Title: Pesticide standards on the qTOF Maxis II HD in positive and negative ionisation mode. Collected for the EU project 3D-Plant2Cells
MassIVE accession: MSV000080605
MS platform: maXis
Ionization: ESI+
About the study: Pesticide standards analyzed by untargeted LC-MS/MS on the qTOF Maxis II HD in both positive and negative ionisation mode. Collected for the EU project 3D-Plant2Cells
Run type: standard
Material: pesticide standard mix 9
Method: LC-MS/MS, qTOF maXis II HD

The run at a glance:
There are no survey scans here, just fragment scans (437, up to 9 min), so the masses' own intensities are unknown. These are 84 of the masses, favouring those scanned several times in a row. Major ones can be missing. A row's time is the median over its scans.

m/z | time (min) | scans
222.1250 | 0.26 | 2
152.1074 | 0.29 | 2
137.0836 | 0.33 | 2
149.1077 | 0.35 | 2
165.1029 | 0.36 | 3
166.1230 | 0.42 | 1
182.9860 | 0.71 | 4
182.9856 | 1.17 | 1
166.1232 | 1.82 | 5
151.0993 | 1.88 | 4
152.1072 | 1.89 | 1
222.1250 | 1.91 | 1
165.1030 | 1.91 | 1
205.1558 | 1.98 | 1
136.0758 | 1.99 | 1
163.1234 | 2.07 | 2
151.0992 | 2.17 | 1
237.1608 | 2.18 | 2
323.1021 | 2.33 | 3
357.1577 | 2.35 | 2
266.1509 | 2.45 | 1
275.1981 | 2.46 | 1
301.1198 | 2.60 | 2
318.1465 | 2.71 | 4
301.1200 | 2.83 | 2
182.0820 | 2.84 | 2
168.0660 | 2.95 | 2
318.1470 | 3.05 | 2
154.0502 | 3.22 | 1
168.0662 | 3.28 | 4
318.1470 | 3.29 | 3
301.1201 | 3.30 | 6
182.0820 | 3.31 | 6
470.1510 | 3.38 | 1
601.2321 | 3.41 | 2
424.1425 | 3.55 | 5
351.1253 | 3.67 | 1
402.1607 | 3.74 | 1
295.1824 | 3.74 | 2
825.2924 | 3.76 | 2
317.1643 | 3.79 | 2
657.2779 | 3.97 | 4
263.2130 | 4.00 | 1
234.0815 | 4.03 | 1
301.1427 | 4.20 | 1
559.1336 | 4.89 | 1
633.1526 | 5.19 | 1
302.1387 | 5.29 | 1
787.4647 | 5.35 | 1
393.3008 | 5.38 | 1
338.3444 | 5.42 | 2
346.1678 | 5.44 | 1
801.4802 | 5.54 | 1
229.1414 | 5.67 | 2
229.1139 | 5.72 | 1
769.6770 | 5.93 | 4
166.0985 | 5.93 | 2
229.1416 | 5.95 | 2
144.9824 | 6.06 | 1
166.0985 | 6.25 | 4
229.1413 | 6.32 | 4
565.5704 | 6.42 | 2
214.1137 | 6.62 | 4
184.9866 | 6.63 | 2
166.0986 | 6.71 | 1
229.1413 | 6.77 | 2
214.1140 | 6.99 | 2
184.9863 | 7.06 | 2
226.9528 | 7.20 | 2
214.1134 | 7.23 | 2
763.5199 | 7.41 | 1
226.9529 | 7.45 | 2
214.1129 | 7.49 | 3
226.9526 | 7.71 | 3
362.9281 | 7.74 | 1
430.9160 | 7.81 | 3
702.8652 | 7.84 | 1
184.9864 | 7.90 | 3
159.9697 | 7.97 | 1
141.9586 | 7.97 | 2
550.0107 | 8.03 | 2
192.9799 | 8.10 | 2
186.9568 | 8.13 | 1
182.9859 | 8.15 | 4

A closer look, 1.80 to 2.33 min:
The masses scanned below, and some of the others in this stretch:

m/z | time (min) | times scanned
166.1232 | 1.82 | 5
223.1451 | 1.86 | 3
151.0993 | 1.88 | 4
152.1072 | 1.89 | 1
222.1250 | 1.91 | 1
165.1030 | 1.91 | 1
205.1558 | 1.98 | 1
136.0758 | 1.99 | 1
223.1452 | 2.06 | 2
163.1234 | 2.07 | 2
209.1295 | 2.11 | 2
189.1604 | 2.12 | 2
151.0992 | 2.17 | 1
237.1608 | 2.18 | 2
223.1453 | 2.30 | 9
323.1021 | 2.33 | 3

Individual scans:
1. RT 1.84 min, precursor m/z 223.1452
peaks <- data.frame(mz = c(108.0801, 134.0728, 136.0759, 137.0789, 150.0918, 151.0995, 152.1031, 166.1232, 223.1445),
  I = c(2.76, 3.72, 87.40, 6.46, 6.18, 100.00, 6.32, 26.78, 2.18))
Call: Level 2: Mexacarbate | C12H18N2O2 | [M+H]+ | CNC(=O)Oc1cc(C)c(N(C)C)c(C)c1. Belongs to Benzenoids > Benzene and substituted derivatives.
Annotated peaks: 223.1445 C12H19N2O2+ precursor; 166.1232 C10H16NO+ loss of C2H3NO; 151.0995 C9H13NO+•; 150.0918 C9H12NO+ loss of C3H7NO; 136.0759 C8H10NO+ loss of C4H9NO; 108.0801 C7H10N+ loss of C5H9NO2

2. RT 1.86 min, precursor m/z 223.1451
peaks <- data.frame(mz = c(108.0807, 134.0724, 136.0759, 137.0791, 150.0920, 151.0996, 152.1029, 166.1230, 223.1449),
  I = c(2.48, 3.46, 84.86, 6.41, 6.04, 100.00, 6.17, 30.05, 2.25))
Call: Level 2: Mexacarbate | C12H18N2O2 | [M+H]+ | CNC(=O)Oc1cc(C)c(N(C)C)c(C)c1. (Benzenoids / Benzene and substituted derivatives).
Annotated peaks: 223.1449 C12H19N2O2+ precursor; 166.1230 C10H16NO+ loss of C2H3NO; 151.0996 C9H13NO+•; 150.0920 C9H12NO+ loss of C3H7NO; 136.0759 C8H10NO+ loss of C4H9NO; 108.0807 C7H10N+ loss of C5H9NO2

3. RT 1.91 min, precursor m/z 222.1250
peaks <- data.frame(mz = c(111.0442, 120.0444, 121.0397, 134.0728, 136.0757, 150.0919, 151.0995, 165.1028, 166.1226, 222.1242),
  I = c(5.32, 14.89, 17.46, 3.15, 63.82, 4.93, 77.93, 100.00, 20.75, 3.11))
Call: [M+H]+ of C11H15N3O2, probably Formetanate, CNC(=O)Oc1cccc(N=CN(C)C)c1. Likely class: Benzene and substituted derivatives.
Ranked candidates for C11H15N3O2 [M+H]+: Formetanate, CNC(=O)Oc1cccc(N=CN(C)C)c1 0.89; something else 0.11
Annotated peaks: 222.1242 C11H16N3O2+ precursor; 166.1226 C10H16NO+ loss of CN2O; 165.1028 C9H13N2O+ loss of C2H3NO; 151.0995 C9H13NO+•; 150.0919 C9H12NO+ loss of C2H4N2O; 136.0757 C8H10NO+ loss of C3H6N2O; 121.0397 C6H5N2O+ loss of C5H11NO; 120.0444 C7H6NO+ loss of C4H10N2O; 111.0442 C6H7O2+ loss of C5H9N3

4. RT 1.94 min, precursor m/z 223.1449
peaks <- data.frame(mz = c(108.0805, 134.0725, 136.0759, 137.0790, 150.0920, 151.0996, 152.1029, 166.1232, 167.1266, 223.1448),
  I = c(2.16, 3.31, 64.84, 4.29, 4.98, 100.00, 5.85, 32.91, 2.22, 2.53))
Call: Putatively Mexacarbate (C12H18N2O2, [M+H]+): c1(N(C)C)c(C)cc(OC(=O)NC)cc1C. (Benzenoids / Benzene and substituted derivatives).
Annotated peaks: 223.1448 C12H19N2O2+ precursor; 166.1232 C10H16NO+ loss of C2H3NO; 151.0996 C9H13NO+•; 150.0920 C9H12NO+ loss of C3H7NO; 136.0759 C8H10NO+ loss of C4H9NO; 108.0805 C7H10N+ loss of C5H9NO2

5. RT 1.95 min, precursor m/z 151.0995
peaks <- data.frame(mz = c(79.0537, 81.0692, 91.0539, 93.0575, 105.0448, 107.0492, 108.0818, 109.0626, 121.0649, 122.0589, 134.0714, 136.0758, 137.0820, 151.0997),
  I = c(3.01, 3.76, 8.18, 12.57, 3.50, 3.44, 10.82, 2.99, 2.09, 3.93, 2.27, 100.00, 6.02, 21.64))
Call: Fragments with one fitting formula: 108.0818 C7H10N+, 91.0539 C7H7+. Formula: undetermined. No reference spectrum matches.

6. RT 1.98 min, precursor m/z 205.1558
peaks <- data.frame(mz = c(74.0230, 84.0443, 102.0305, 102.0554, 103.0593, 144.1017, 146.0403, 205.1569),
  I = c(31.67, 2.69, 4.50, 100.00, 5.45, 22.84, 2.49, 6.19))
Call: Likely formula C9H20N2O3 ([M+H]+, ion C9H21N2O3+). Likely class: Carboxylic acids and derivatives.
Annotated peaks: 205.1569 C9H21N2O3+ precursor; 144.1017 C7H14NO2+ loss of C2H7NO; 102.0554 C4H8NO2+ loss of C5H13NO; 74.0230 C2H4NO2+ loss of C7H17NO

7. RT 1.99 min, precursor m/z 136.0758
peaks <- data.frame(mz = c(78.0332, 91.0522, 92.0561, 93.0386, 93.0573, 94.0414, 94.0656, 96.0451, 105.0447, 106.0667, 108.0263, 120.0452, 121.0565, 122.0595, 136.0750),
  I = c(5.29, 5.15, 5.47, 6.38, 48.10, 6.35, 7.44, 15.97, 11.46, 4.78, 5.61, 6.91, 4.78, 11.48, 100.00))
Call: Best ion formula, uncertain: C8H10NO+. May be an in-source fragment.
Annotated peaks: 136.0750 C8H10NO+ precursor; 122.0595 C7H8NO+ loss of CH2; 120.0452 C7H6NO+ loss of CH4; 96.0451 C5H6NO+ loss of C3H4; 94.0656 C6H8N+ loss of C2H2O; 94.0414 C6H6O+•; 93.0573 C6H7N+•; 78.0332 C5H4N+ loss of C3H6O

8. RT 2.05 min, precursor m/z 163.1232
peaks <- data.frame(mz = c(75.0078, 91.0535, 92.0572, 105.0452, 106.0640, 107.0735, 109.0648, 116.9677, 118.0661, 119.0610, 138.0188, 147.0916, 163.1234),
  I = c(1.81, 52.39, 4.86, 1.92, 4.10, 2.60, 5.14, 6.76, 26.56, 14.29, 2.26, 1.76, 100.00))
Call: Likely formula C10H14N2 ([M+H]+, ion C10H15N2+). Likely class: Benzene and substituted derivatives.
Ranked candidates for C10H14N2 [M+H]+: N,N-dimethyl-N'-(2-methylphenyl)methanimidamide, Cc1ccccc1N=CN(C)C 0.21; N,N-dimethyl-N'-(4-methylphenyl)methanimidamide, Cc1ccc(N=CN(C)C)cc1 0.21; N,N-dimethyl-N'-(3-methylphenyl)methanimidamide, Cc1cccc(N=CN(C)C)c1 0.04; something else 0.54
Annotated peaks: 163.1234 C10H15N2+ precursor; 119.0610 C7H7N2+ loss of C3H8; 118.0661 C8H8N+ loss of C2H7N; 91.0535 C7H7+ loss of C3H8N2

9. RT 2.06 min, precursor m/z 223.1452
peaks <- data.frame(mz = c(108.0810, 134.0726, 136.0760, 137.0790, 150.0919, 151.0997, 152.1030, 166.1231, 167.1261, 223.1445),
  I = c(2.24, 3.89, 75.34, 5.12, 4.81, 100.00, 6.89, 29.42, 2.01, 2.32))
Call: [M+H]+ of Mexacarbate (C12H18N2O2); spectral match. CNC(=O)Oc1cc(C)c(N(C)C)c(C)c1. Belongs to Benzenoids > Benzene and substituted derivatives.
Annotated peaks: 223.1445 C12H19N2O2+ precursor; 166.1231 C10H16NO+ loss of C2H3NO; 151.0997 C9H13NO+•; 150.0919 C9H12NO+ loss of C3H7NO; 136.0760 C8H10NO+ loss of C4H9NO; 108.0810 C7H10N+ loss of C5H9NO2

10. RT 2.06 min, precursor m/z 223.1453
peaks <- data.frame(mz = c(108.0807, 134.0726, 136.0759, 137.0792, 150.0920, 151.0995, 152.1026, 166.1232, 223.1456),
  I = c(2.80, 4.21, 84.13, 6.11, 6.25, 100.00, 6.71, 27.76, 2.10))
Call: [M+H]+, C12H18N2O2, CNC(=O)Oc1cc(C)c(N(C)C)c(C)c1, Mexacarbate [level 2]. Belongs to Benzenoids / Benzene and substituted derivatives.
Annotated peaks: 223.1456 C12H19N2O2+ precursor; 166.1232 C10H16NO+ loss of C2H3NO; 151.0995 C9H13NO+•; 150.0920 C9H12NO+ loss of C3H7NO; 136.0759 C8H10NO+ loss of C4H9NO; 108.0807 C7H10N+ loss of C5H9NO2

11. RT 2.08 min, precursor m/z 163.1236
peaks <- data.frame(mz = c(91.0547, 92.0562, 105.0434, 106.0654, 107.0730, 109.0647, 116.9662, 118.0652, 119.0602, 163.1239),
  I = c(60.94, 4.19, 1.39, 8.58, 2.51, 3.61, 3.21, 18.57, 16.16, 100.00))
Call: Likely formula C10H14N2 ([M+H]+, ion C10H15N2+). Likely class: Benzene and substituted derivatives.
Ranked candidates for C10H14N2 [M+H]+: N,N-dimethyl-N'-(2-methylphenyl)methanimidamide, Cc1ccccc1N=CN(C)C 0.21; N,N-dimethyl-N'-(4-methylphenyl)methanimidamide, Cc1ccc(N=CN(C)C)cc1 0.21; N,N-dimethyl-N'-(3-methylphenyl)methanimidamide, Cc1cccc(N=CN(C)C)c1 0.04; something else 0.54
Annotated peaks: 163.1239 C10H15N2+ precursor; 119.0602 C7H7N2+ loss of C3H8; 118.0652 C8H8N+ loss of C2H7N; 106.0654 C7H8N+ loss of C3H7N; 91.0547 C7H7+ loss of C3H8N2

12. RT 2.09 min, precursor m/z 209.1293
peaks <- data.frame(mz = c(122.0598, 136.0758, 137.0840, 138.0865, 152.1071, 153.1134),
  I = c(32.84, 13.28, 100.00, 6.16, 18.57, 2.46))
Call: Aminocarb, C11H16N2O2, [M+H]+, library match (level 2). SMILES CNC(=O)Oc1ccc(N(C)C)c(C)c1. (Benzenoids / Benzene and substituted derivatives).
Annotated peaks: 152.1071 C9H14NO+ loss of C2H3NO; 137.0840 C8H11NO+•; 136.0758 C8H10NO+ loss of C3H7NO; 122.0598 C7H8NO+ loss of C4H9NO

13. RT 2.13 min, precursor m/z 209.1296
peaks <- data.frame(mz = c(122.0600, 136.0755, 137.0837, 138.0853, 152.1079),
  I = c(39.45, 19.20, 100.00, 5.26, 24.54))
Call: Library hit: Aminocarb; C11H16N2O2; [M+H]+; CNC(=O)Oc1ccc(N(C)C)c(C)c1. (Benzenoids / Benzene and substituted derivatives).
Annotated peaks: 152.1079 C9H14NO+ loss of C2H3NO; 137.0837 C8H11NO+•; 136.0755 C8H10NO+ loss of C3H7NO; 122.0600 C7H8NO+ loss of C4H9NO

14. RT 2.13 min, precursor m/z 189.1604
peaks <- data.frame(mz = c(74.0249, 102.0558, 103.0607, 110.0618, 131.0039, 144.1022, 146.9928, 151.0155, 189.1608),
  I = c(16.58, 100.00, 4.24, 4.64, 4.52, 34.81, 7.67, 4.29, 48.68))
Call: The ion is C9H21N2O2+. Likely class: Carboxylic acids and derivatives.
Annotated peaks: 189.1608 C9H21N2O2+ precursor; 144.1022 C7H14NO2+ loss of C2H7N; 102.0558 C4H8NO2+ loss of C5H13N

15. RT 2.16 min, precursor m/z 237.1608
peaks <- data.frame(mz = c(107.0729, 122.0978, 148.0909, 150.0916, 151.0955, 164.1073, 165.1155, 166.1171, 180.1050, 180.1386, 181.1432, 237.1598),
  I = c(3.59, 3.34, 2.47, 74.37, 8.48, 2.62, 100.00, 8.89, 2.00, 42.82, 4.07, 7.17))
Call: The ion is C13H21N2O2+. Likely class: Benzene and substituted derivatives.
Ranked candidates for C13H20N2O2 [M+H]+: [3-(dimethylamino)-5-propan-2-ylphenyl] N-methylcarbamate, CNC(=O)Oc1cc(C(C)C)cc(N(C)C)c1 0.06; CCc1cc(OC(=O)NC)cc(C)c1N(C)C (in silico) 0.04; [4-(dimethylamino)-2-propan-2-ylphenyl] N-methylcarbamate, CNC(=O)Oc1ccc(N(C)C)cc1C(C)C 0.03; something else 0.87
Annotated peaks: 237.1598 C13H21N2O2+ precursor; 180.1386 C11H18NO+ loss of C2H3NO; 165.1155 C10H15NO+•; 150.0916 C9H12NO+ loss of C4H9NO

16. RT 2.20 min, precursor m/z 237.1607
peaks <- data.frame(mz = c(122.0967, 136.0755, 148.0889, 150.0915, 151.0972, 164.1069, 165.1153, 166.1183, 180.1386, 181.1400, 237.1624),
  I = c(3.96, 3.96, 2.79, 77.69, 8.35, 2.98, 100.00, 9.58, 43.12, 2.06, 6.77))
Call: The ion is C13H21N2O2+. Likely class: Benzene and substituted derivatives.
Ranked candidates for C13H20N2O2 [M+H]+: [3-(dimethylamino)-5-propan-2-ylphenyl] N-methylcarbamate, CNC(=O)Oc1cc(C(C)C)cc(N(C)C)c1 0.06; CCc1cc(OC(=O)NC)cc(C)c1N(C)C (in silico) 0.04; [4-(dimethylamino)-2-propan-2-ylphenyl] N-methylcarbamate, CNC(=O)Oc1ccc(N(C)C)cc1C(C)C 0.03; something else 0.87
Annotated peaks: 237.1624 C13H21N2O2+ precursor; 180.1386 C11H18NO+ loss of C2H3NO; 165.1153 C10H15NO+•; 150.0915 C9H12NO+ loss of C4H9NO

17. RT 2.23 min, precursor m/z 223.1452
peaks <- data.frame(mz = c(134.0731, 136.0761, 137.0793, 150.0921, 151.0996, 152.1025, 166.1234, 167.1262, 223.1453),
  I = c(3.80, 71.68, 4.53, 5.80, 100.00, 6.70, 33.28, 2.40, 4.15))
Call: Putatively Mexacarbate (C12H18N2O2, [M+H]+): CNC(=O)Oc1cc(C)c(N(C)C)c(C)c1. (Benzenoids / Benzene and substituted derivatives).
Annotated peaks: 223.1453 C12H19N2O2+ precursor; 166.1234 C10H16NO+ loss of C2H3NO; 151.0996 C9H13NO+•; 150.0921 C9H12NO+ loss of C3H7NO; 136.0761 C8H10NO+ loss of C4H9NO

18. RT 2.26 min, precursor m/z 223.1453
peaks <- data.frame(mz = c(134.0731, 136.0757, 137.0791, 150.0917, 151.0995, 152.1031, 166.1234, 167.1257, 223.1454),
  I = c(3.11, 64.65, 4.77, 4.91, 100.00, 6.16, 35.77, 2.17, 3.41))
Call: [M+H]+, C12H18N2O2, Cc1cc(OC(=O)NC)cc(C)c1N(C)C, Mexacarbate [level 2]. Class: Benzene and substituted derivatives.
Annotated peaks: 223.1454 C12H19N2O2+ precursor; 166.1234 C10H16NO+ loss of C2H3NO; 151.0995 C9H13NO+•; 150.0917 C9H12NO+ loss of C3H7NO; 136.0757 C8H10NO+ loss of C4H9NO

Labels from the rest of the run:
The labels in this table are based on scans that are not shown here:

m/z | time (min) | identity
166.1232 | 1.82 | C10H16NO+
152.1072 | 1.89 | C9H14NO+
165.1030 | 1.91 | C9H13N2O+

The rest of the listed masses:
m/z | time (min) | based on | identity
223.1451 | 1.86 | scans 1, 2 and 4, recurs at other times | putatively Mexacarbate, C12H18N2O2 [M+H]+ (perhaps background, or a peak's tail)
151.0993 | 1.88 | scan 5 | unassigned
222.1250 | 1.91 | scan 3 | likely Formetanate, C11H15N3O2 [M+H]+
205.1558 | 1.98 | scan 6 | probably C9H20N2O3 [M+H]+
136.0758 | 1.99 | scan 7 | tentatively C8H10NO+
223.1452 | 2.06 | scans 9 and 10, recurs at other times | putatively Mexacarbate, C12H18N2O2 [M+H]+ (perhaps background, or a peak's tail)
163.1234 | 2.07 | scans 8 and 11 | probably C10H14N2 [M+H]+
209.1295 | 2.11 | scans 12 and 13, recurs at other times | putatively Aminocarb, C11H16N2O2 [M+H]+ (perhaps background, or a peak's tail)
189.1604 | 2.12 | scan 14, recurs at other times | C9H21N2O2+ (perhaps background, or a peak's tail)
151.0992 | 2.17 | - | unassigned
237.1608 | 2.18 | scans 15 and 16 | C13H21N2O2+
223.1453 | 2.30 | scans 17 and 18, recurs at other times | putatively Mexacarbate, C12H18N2O2 [M+H]+ (perhaps background, or a peak's tail)
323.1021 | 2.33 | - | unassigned